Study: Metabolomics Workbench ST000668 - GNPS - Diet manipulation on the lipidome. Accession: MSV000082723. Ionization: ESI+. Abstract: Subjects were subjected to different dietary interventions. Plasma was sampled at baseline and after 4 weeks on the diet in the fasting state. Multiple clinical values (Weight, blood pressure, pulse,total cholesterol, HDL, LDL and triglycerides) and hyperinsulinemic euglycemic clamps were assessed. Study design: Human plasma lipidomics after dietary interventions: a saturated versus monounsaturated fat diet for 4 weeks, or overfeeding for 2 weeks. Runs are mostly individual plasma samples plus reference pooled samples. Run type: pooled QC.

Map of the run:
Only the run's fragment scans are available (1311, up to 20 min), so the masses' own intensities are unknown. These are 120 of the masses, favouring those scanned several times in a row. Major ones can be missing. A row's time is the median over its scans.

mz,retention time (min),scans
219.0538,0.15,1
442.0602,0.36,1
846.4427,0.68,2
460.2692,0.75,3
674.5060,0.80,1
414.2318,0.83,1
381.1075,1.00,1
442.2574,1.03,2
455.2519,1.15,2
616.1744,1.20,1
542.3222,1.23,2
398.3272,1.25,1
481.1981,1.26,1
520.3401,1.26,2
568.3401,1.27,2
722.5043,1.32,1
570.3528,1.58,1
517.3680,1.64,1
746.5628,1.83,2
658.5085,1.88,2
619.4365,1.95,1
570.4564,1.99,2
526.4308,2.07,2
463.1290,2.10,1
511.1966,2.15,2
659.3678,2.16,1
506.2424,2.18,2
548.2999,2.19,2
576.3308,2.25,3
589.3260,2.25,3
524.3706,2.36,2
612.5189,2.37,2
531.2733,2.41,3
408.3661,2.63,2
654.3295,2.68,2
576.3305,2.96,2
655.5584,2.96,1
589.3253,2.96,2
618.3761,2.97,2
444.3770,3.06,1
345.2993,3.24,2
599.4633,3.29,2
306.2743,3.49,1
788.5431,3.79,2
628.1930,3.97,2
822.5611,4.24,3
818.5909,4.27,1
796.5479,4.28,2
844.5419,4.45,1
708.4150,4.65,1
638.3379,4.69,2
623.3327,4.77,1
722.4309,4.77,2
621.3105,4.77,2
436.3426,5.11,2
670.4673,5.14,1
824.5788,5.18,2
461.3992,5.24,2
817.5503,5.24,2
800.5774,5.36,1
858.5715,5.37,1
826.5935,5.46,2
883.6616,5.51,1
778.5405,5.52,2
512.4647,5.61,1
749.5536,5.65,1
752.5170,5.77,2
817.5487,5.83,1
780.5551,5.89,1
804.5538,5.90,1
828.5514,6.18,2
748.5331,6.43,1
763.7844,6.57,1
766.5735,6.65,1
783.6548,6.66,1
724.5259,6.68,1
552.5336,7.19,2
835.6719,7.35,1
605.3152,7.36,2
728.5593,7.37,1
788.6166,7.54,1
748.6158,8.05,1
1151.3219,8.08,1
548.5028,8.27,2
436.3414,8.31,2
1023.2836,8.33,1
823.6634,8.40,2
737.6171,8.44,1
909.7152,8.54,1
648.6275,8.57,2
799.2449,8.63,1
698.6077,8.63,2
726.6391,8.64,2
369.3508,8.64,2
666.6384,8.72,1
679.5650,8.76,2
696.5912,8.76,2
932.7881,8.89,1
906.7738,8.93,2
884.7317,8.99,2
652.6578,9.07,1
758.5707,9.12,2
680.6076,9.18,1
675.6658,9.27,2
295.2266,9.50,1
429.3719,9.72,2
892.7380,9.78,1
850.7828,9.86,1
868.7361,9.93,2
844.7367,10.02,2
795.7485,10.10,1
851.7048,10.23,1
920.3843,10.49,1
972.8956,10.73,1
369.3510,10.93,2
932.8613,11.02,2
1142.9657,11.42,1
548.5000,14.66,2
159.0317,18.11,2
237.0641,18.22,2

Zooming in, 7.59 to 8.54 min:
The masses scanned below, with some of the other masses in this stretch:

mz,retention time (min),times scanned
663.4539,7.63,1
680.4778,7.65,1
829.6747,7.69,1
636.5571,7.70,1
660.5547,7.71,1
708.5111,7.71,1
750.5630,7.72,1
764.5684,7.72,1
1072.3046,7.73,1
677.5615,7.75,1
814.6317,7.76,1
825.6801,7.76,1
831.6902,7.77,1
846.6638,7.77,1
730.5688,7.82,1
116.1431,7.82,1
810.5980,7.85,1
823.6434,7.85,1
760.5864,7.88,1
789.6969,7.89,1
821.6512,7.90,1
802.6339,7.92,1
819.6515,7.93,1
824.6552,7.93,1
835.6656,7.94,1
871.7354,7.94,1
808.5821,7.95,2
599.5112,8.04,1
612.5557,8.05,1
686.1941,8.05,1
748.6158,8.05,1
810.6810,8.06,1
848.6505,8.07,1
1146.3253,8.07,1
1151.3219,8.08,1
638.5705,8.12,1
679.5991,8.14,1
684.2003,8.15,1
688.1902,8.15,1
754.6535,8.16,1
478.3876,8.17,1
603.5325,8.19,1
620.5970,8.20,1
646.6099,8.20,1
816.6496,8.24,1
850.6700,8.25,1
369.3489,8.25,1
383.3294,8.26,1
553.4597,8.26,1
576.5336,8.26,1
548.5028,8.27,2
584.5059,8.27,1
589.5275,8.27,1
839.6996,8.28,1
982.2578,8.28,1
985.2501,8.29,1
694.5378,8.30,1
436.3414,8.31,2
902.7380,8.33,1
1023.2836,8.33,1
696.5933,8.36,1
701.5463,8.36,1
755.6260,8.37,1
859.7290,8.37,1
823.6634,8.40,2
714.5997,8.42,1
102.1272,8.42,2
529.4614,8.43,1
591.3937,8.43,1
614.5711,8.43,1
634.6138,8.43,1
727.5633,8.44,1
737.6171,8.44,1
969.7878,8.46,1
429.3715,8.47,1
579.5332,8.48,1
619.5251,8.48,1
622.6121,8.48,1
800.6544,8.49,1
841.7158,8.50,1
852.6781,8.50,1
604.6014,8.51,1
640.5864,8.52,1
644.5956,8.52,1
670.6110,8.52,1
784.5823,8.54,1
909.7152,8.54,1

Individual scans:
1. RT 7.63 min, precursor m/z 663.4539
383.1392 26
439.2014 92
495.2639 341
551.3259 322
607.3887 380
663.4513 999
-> [M+H]+, C42H63O4P, CC(C)(C)c1ccc(OP(=O)(Oc2ccc(C(C)(C)C)cc2C(C)(C)C)Oc2ccc(C(C)(C)C)cc2C(C)(C)C)c(C(C)(C)C)c1, Tris(2,4-di-tert-butylphenyl)phosphate [level 2]

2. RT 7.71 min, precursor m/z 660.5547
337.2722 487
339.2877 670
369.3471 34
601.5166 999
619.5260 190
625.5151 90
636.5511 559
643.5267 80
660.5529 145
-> Peaks explained: 601.5166 C39H69O4+, 339.2877 C21H39O3+. The ion is C41H74NO5+. (p = 1.00)

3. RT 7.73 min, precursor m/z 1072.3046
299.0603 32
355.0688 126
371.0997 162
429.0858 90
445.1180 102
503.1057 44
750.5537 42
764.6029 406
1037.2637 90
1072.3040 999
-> Reads as siloxane background ion. A better scan would help confirm this. (p = 0.93)

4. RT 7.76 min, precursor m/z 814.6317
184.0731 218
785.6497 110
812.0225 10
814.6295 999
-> Ion C46H89NO8P+, likely [M+H]+ of C46H88NO8P; structure open. (p = 0.90) Class: Glycerophospholipids.

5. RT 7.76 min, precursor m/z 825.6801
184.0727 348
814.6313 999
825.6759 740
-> Ion formula probably C48H94N2O6P+. A better scan would help confirm this.

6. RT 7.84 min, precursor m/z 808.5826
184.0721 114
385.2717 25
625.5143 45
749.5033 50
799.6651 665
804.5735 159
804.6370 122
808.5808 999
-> Ion formula probably C44H84NNaO8P+.

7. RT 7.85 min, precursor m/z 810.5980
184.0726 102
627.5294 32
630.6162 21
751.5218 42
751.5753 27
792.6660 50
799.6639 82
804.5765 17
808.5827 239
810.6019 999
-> Mass differences fit C3H9N to 751.5218. The ion is C46H85NO8P+.

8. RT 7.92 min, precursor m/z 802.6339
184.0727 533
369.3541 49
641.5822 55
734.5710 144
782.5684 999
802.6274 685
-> phosphatidylcholine; PC 37:1; C45H88NO8P; [M+H]+.

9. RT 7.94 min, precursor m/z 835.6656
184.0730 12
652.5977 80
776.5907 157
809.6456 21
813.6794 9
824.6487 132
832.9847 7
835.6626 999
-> Ion C47H93N2NaO6P+, likely [M+Na]+ of C47H93N2O6P; structure open. (p = 0.94) Class: Sphingolipids.

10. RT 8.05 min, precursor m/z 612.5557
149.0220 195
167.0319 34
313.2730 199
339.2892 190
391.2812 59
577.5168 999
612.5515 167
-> The ion is C37H74NO5+. (p = 1.00) Class: Glycerolipids.

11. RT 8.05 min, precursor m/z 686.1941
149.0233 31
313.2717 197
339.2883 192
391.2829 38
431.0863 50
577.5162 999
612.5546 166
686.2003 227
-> Reads as siloxane background ion. A better scan would help confirm this. (p = 0.86)

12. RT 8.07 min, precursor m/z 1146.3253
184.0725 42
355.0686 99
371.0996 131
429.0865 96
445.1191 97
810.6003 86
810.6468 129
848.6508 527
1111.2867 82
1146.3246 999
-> Reads as siloxane background ion. A better scan would help confirm this. (p = 0.93)

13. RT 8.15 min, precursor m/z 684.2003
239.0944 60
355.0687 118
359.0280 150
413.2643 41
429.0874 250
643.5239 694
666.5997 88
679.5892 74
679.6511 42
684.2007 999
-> Reads as siloxane background ion. (p = 0.95)

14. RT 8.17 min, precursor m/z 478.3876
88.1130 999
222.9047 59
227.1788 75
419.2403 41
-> Ion formula probably C29H52NO4+. A better scan would help confirm this.

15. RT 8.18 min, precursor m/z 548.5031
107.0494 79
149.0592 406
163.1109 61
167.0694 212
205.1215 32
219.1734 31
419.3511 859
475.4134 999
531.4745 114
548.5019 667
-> Mass differences fit NH3 to 531.4745. Fragments: 531.4745 C35H63O3+, 475.4134 C31H55O3+, 419.3511 C27H47O3+, 167.0694 C9H11O3+, 149.0592 C9H9O2+, 107.0494 C7H7O+. Likely Irganox 1076, CCCCCCCCCCCCCCCCCCOC(=O)CCc1cc(C(C)(C)C)c(O)c(C(C)(C)C)c1 or a close isomer (C35H62O3, [M+NH4]+). (p = 0.77) Class: Fatty Acyls.

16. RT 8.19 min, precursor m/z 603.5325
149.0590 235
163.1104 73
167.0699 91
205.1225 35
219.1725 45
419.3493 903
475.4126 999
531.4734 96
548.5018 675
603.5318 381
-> Ion formula probably C39H71O4+. This ion alone may not settle the call. (p = 0.53)

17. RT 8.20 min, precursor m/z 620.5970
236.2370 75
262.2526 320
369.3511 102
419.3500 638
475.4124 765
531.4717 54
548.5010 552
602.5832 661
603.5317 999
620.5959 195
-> Mass differences fit H2O to 602.5832. Fragments: 602.5832 C40H76NO2+, 548.5010 C35H66NO3+, 262.2526 C18H32N+, 236.2370 C16H30N+. The ion is C40H78NO3+. Some main peaks are unassigned, so the spectrum may be mixed.

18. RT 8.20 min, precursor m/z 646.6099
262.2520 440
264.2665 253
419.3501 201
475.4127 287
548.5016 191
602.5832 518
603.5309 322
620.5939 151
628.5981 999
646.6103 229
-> Mass differences fit H2O to 628.5981. Ion C42H80NO3+, likely [M+H]+ of C42H79NO3; structure open. A better scan would help confirm this. (p = 0.79)

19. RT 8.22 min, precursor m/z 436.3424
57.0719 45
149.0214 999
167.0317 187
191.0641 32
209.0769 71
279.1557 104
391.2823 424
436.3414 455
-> Mass differences fit C2H7N to 391.2823. The ion is C26H46NO4+. A better scan would help confirm this. Some main peaks are unassigned, so the spectrum may be mixed.

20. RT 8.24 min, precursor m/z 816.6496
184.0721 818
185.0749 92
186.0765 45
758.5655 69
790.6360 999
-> Assigned ions: 758.5655 C42H81NO8P+, 184.0721 C5H15NO4P+. PC 38:1, C46H90NO8P, [M+H]+; phosphatidylcholine by its class-specific fragments. Sum composition; the individual chains are not resolved.

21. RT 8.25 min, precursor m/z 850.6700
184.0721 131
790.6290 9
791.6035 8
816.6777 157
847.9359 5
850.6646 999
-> ether phosphatidylcholine; PC O-42:5; C50H92NO7P; [M+H]+.

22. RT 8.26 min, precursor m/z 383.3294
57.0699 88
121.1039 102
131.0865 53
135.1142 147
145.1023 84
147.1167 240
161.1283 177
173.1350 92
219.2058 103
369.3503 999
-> Fragments with one fitting formula: 147.1167 C11H15+, 57.0699 C4H9+.

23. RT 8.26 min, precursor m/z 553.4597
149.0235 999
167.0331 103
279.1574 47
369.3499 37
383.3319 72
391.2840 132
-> Elutes with scan 15, and the two masses fit one molecule, C35H62O3, as [M+NH4]+ there and [M+Na]+ here. The ion is then C35H62NaO3+.

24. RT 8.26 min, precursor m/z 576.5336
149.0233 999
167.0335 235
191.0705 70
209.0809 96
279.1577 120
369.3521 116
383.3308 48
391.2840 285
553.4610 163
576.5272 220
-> Ion formula probably C37H70NO3+. A better scan would help confirm this.

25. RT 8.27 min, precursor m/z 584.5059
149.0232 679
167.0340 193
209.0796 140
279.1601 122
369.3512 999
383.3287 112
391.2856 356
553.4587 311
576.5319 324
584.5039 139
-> Fragments: 553.4587 C37H61O3+, 383.3287 C27H43O+, 369.3512 C27H45+, 149.0232 C8H5O3+. Ion formula probably C38H66NO3+. (p = 0.59).
Structure candidates for C38H62O3 [M+NH4]+, most likely first: 0.13 CC(C)=CCCC(C)=CCOC(=O)OC1CCC2(C)C(=CCC3C2CCC2(C)C(C(C)CCCC(C)C)CCC32)C1; 0.87 not listed

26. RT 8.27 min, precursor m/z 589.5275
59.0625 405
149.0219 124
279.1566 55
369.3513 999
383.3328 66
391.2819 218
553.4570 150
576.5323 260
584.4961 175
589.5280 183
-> Ion formula probably C37H69N2O3+. This ion alone may not settle the call.

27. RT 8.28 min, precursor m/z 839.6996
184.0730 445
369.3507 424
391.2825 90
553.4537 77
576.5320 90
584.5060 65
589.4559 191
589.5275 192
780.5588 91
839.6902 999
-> Fragments: 589.4559 C33H66O6P+, 576.5320 C37H70NO3+, 369.3507 C27H45+, 184.0730 C5H15NO4P+. [M+H]+ of SM 44:3;O2, C49H95N2O6P (rule-based lipid annotation).

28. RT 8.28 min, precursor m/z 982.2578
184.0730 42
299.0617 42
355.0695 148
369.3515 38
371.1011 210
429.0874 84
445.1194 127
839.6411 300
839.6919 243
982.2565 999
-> Reads as siloxane background ion. A better scan would help confirm this. (p = 0.93)

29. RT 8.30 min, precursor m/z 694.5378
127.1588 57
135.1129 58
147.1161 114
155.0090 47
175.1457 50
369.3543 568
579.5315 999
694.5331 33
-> The ion is C37H77NO8P+. A better scan would help confirm this.

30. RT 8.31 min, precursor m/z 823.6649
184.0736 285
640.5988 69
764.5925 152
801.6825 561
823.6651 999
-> Mass differences fit C3H9N to 764.5925. Ion formula probably C46H93N2NaO6P+.

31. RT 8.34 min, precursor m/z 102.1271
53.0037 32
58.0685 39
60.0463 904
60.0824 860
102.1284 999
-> Ion formula probably C6H16N+. Some main peaks are unassigned, so the spectrum may be mixed.

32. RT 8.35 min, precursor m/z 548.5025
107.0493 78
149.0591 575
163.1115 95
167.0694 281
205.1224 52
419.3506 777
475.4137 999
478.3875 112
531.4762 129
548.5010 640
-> Mass differences fit NH3 to 531.4762. Assigned ions: 475.4137 C31H55O3+, 419.3506 C27H47O3+, 167.0694 C9H11O3+, 149.0591 C9H9O2+. Likely Irganox 1076, CCCCCCCCCCCCCCCCCCOC(=O)CCc1cc(C(C)(C)C)c(O)c(C(C)(C)C)c1 or a close isomer (C35H62O3, [M+NH4]+). (p = 0.77) Class: Fatty Acyls.

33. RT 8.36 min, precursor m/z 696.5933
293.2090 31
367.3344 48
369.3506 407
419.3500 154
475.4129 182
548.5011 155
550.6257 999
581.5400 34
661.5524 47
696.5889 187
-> The ion is C45H78NO4+.

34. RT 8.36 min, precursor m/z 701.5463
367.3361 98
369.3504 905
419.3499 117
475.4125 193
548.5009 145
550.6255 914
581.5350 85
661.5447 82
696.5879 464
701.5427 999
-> Ion formula probably C45H74NaO4+. This ion alone may not settle the call.

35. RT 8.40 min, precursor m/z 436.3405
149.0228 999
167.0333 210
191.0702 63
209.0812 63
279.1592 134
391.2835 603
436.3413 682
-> The ion is C26H46NO4+. Possibly formed in the source. (p = 1.00)

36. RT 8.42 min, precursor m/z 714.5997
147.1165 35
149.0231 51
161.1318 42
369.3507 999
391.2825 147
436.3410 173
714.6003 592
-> Fragments: 436.3410 C26H46NO4+, 391.2825 C24H39O4+, 369.3507 C27H45+. A weak lead: CE 18:2;O3, C45H76O5, [M+NH4]+. (p = 0.51)

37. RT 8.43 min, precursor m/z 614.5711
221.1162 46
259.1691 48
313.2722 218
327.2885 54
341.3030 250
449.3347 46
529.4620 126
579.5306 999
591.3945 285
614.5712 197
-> Peaks explained: 579.5306 C37H71O4+, 341.3030 C21H41O3+, 313.2722 C19H37O3+. Lipid: DG 16:0_18:0 (C37H72O5, [M+NH4]+).

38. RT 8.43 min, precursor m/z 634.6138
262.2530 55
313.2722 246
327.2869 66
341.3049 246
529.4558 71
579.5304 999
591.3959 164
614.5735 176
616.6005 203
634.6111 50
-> Mass differences fit H2O to 616.6005. The ion is C41H80NO3+. A better scan would help confirm this. Some main peaks are unassigned, so the spectrum may be mixed.

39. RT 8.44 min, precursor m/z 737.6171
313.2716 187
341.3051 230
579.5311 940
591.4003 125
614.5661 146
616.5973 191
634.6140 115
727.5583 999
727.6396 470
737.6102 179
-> Ion formula probably C47H81N2O4+. This ion alone may not settle the call.

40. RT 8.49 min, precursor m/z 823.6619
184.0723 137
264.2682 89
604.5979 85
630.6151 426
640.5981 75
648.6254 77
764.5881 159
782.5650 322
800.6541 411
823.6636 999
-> Mass differences fit C3H9N to 764.5881. Ion C46H93N2NaO6P+, likely [M+Na]+ of C46H93N2O6P; structure open. A better scan would help confirm this. (p = 0.85)

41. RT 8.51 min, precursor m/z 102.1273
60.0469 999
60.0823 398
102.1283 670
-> Ion formula probably C6H16N+. Some main peaks are unassigned, so the spectrum may be mixed.

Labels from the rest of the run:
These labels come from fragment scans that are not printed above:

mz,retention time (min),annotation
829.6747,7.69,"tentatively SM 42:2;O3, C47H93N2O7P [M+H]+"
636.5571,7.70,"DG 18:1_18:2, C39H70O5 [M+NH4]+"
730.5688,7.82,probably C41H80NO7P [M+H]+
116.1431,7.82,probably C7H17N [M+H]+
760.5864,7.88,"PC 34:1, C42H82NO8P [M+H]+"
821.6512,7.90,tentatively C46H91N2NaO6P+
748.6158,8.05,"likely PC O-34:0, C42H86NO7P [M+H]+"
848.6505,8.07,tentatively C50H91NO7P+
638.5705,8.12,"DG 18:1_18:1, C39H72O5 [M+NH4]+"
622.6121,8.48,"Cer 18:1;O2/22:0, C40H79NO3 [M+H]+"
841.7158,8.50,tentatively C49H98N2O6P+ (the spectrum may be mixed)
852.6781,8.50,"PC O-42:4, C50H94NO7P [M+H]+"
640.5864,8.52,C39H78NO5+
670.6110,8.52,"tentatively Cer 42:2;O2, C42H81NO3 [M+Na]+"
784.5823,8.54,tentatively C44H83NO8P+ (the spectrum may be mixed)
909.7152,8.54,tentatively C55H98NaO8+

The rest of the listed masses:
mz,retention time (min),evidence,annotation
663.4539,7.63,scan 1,"putatively Tris(2,4-di-tert-butylphenyl)phosphate, C42H63O4P [M+H]+, usually a lab contaminant"
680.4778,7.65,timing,"probably [M+NH4]+ of the molecule that gives 663.4539 (putatively Tris(2,4-di-tert-butylphenyl)phosphate), usually a lab contaminant"
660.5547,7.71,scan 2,C41H74NO5+
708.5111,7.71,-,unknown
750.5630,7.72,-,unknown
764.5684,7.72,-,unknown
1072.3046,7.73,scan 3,probably a siloxane background ion
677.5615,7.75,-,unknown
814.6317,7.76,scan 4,probably C46H88NO8P [M+H]+
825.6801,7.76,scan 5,tentatively C48H94N2O6P+
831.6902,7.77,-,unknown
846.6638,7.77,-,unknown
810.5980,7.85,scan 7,probably C46H85NO8P+
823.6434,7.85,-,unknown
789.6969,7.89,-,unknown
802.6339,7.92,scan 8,"PC 37:1, C45H88NO8P [M+H]+"
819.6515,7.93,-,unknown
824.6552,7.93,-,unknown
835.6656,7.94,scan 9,probably C47H93N2O6P [M+Na]+
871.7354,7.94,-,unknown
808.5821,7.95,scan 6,tentatively C44H84NNaO8P+
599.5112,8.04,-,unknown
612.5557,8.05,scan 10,C37H74NO5+
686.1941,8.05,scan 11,probably a siloxane background ion
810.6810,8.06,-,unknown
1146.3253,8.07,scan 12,probably a siloxane background ion
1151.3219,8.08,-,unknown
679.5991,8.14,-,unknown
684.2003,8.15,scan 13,probably a siloxane background ion
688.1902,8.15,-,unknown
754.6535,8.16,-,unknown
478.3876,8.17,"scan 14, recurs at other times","tentatively C29H52NO4+ (perhaps background, or a peak's tail)"
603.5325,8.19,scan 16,tentatively C39H71O4+
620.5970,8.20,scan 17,probably C40H78NO3+ (the spectrum may be mixed)
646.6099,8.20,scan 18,probably C42H79NO3 [M+H]+
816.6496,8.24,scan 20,"PC 38:1, C46H90NO8P [M+H]+"
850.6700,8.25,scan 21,"PC O-42:5, C50H92NO7P [M+H]+"
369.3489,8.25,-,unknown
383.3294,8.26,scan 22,unknown
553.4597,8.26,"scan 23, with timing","probably [M+Na]+ of the molecule that gives 548.5028 (likely Irganox 1076 or an isomer), usually a lab contaminant"
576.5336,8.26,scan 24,tentatively C37H70NO3+
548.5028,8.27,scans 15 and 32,"likely Irganox 1076 or an isomer, C35H62O3 [M+NH4]+, usually a lab contaminant"
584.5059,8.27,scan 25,tentatively C38H66NO3+
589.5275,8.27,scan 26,tentatively C37H69N2O3+
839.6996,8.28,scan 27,"SM 44:3;O2, C49H95N2O6P [M+H]+"
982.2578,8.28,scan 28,probably a siloxane background ion
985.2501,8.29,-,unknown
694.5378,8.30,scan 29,probably C37H77NO8P+
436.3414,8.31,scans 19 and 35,probably C26H46NO4+ (the spectrum may be mixed)
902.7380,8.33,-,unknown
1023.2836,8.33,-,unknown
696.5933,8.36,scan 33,probably C45H78NO4+
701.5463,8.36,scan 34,tentatively C45H74NaO4+
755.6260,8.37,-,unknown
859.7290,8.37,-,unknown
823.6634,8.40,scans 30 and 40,probably C46H93N2O6P [M+Na]+
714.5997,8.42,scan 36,"tentatively CE 18:2;O3, C45H76O5 [M+NH4]+"
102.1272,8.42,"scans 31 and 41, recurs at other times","tentatively C6H16N+ (the spectrum may be mixed) (perhaps background, or a peak's tail)"
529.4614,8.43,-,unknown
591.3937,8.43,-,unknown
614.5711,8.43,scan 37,"DG 16:0_18:0, C37H72O5 [M+NH4]+"
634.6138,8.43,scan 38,probably C41H80NO3+ (the spectrum may be mixed)
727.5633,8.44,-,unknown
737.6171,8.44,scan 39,tentatively C47H81N2O4+
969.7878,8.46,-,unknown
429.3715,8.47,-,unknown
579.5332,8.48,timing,probably [M+H-H2O]+ of the molecule that gives 614.5711 (DG 16:0_18:0)
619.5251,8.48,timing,probably [M+Na]+ of the molecule that gives 614.5711 (DG 16:0_18:0)
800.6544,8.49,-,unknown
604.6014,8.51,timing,probably [M+H-H2O]+ of the molecule that gives 622.6121 (Cer 18:1;O2/22:0)
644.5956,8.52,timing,probably [M+Na]+ of the molecule that gives 622.6121 (Cer 18:1;O2/22:0)

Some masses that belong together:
- At 7.63 min, 2 masses probably come from one molecule, putatively Tris(2,4-di-tert-butylphenyl)phosphate (C42H63O4P), usually a lab contaminant: 663.4539 [M+H]+ and 680.4778 [M+NH4]+.
- At 8.27 min, 2 masses probably come from one molecule, likely Irganox 1076 or an isomer (C35H62O3), usually a lab contaminant: 548.5028 [M+NH4]+ and 553.4597 [M+Na]+.
- At 8.43 min, 3 masses probably come from one molecule, DG 16:0_18:0 (C37H72O5): 614.5711 [M+NH4]+, 619.5251 [M+Na]+ and 579.5332 [M+H-H2O]+.
- At 8.48 min, 3 masses probably come from one molecule, Cer 18:1;O2/22:0 (C40H79NO3): 622.6121 [M+H]+, 644.5956 [M+Na]+ and 604.6014 [M+H-H2O]+.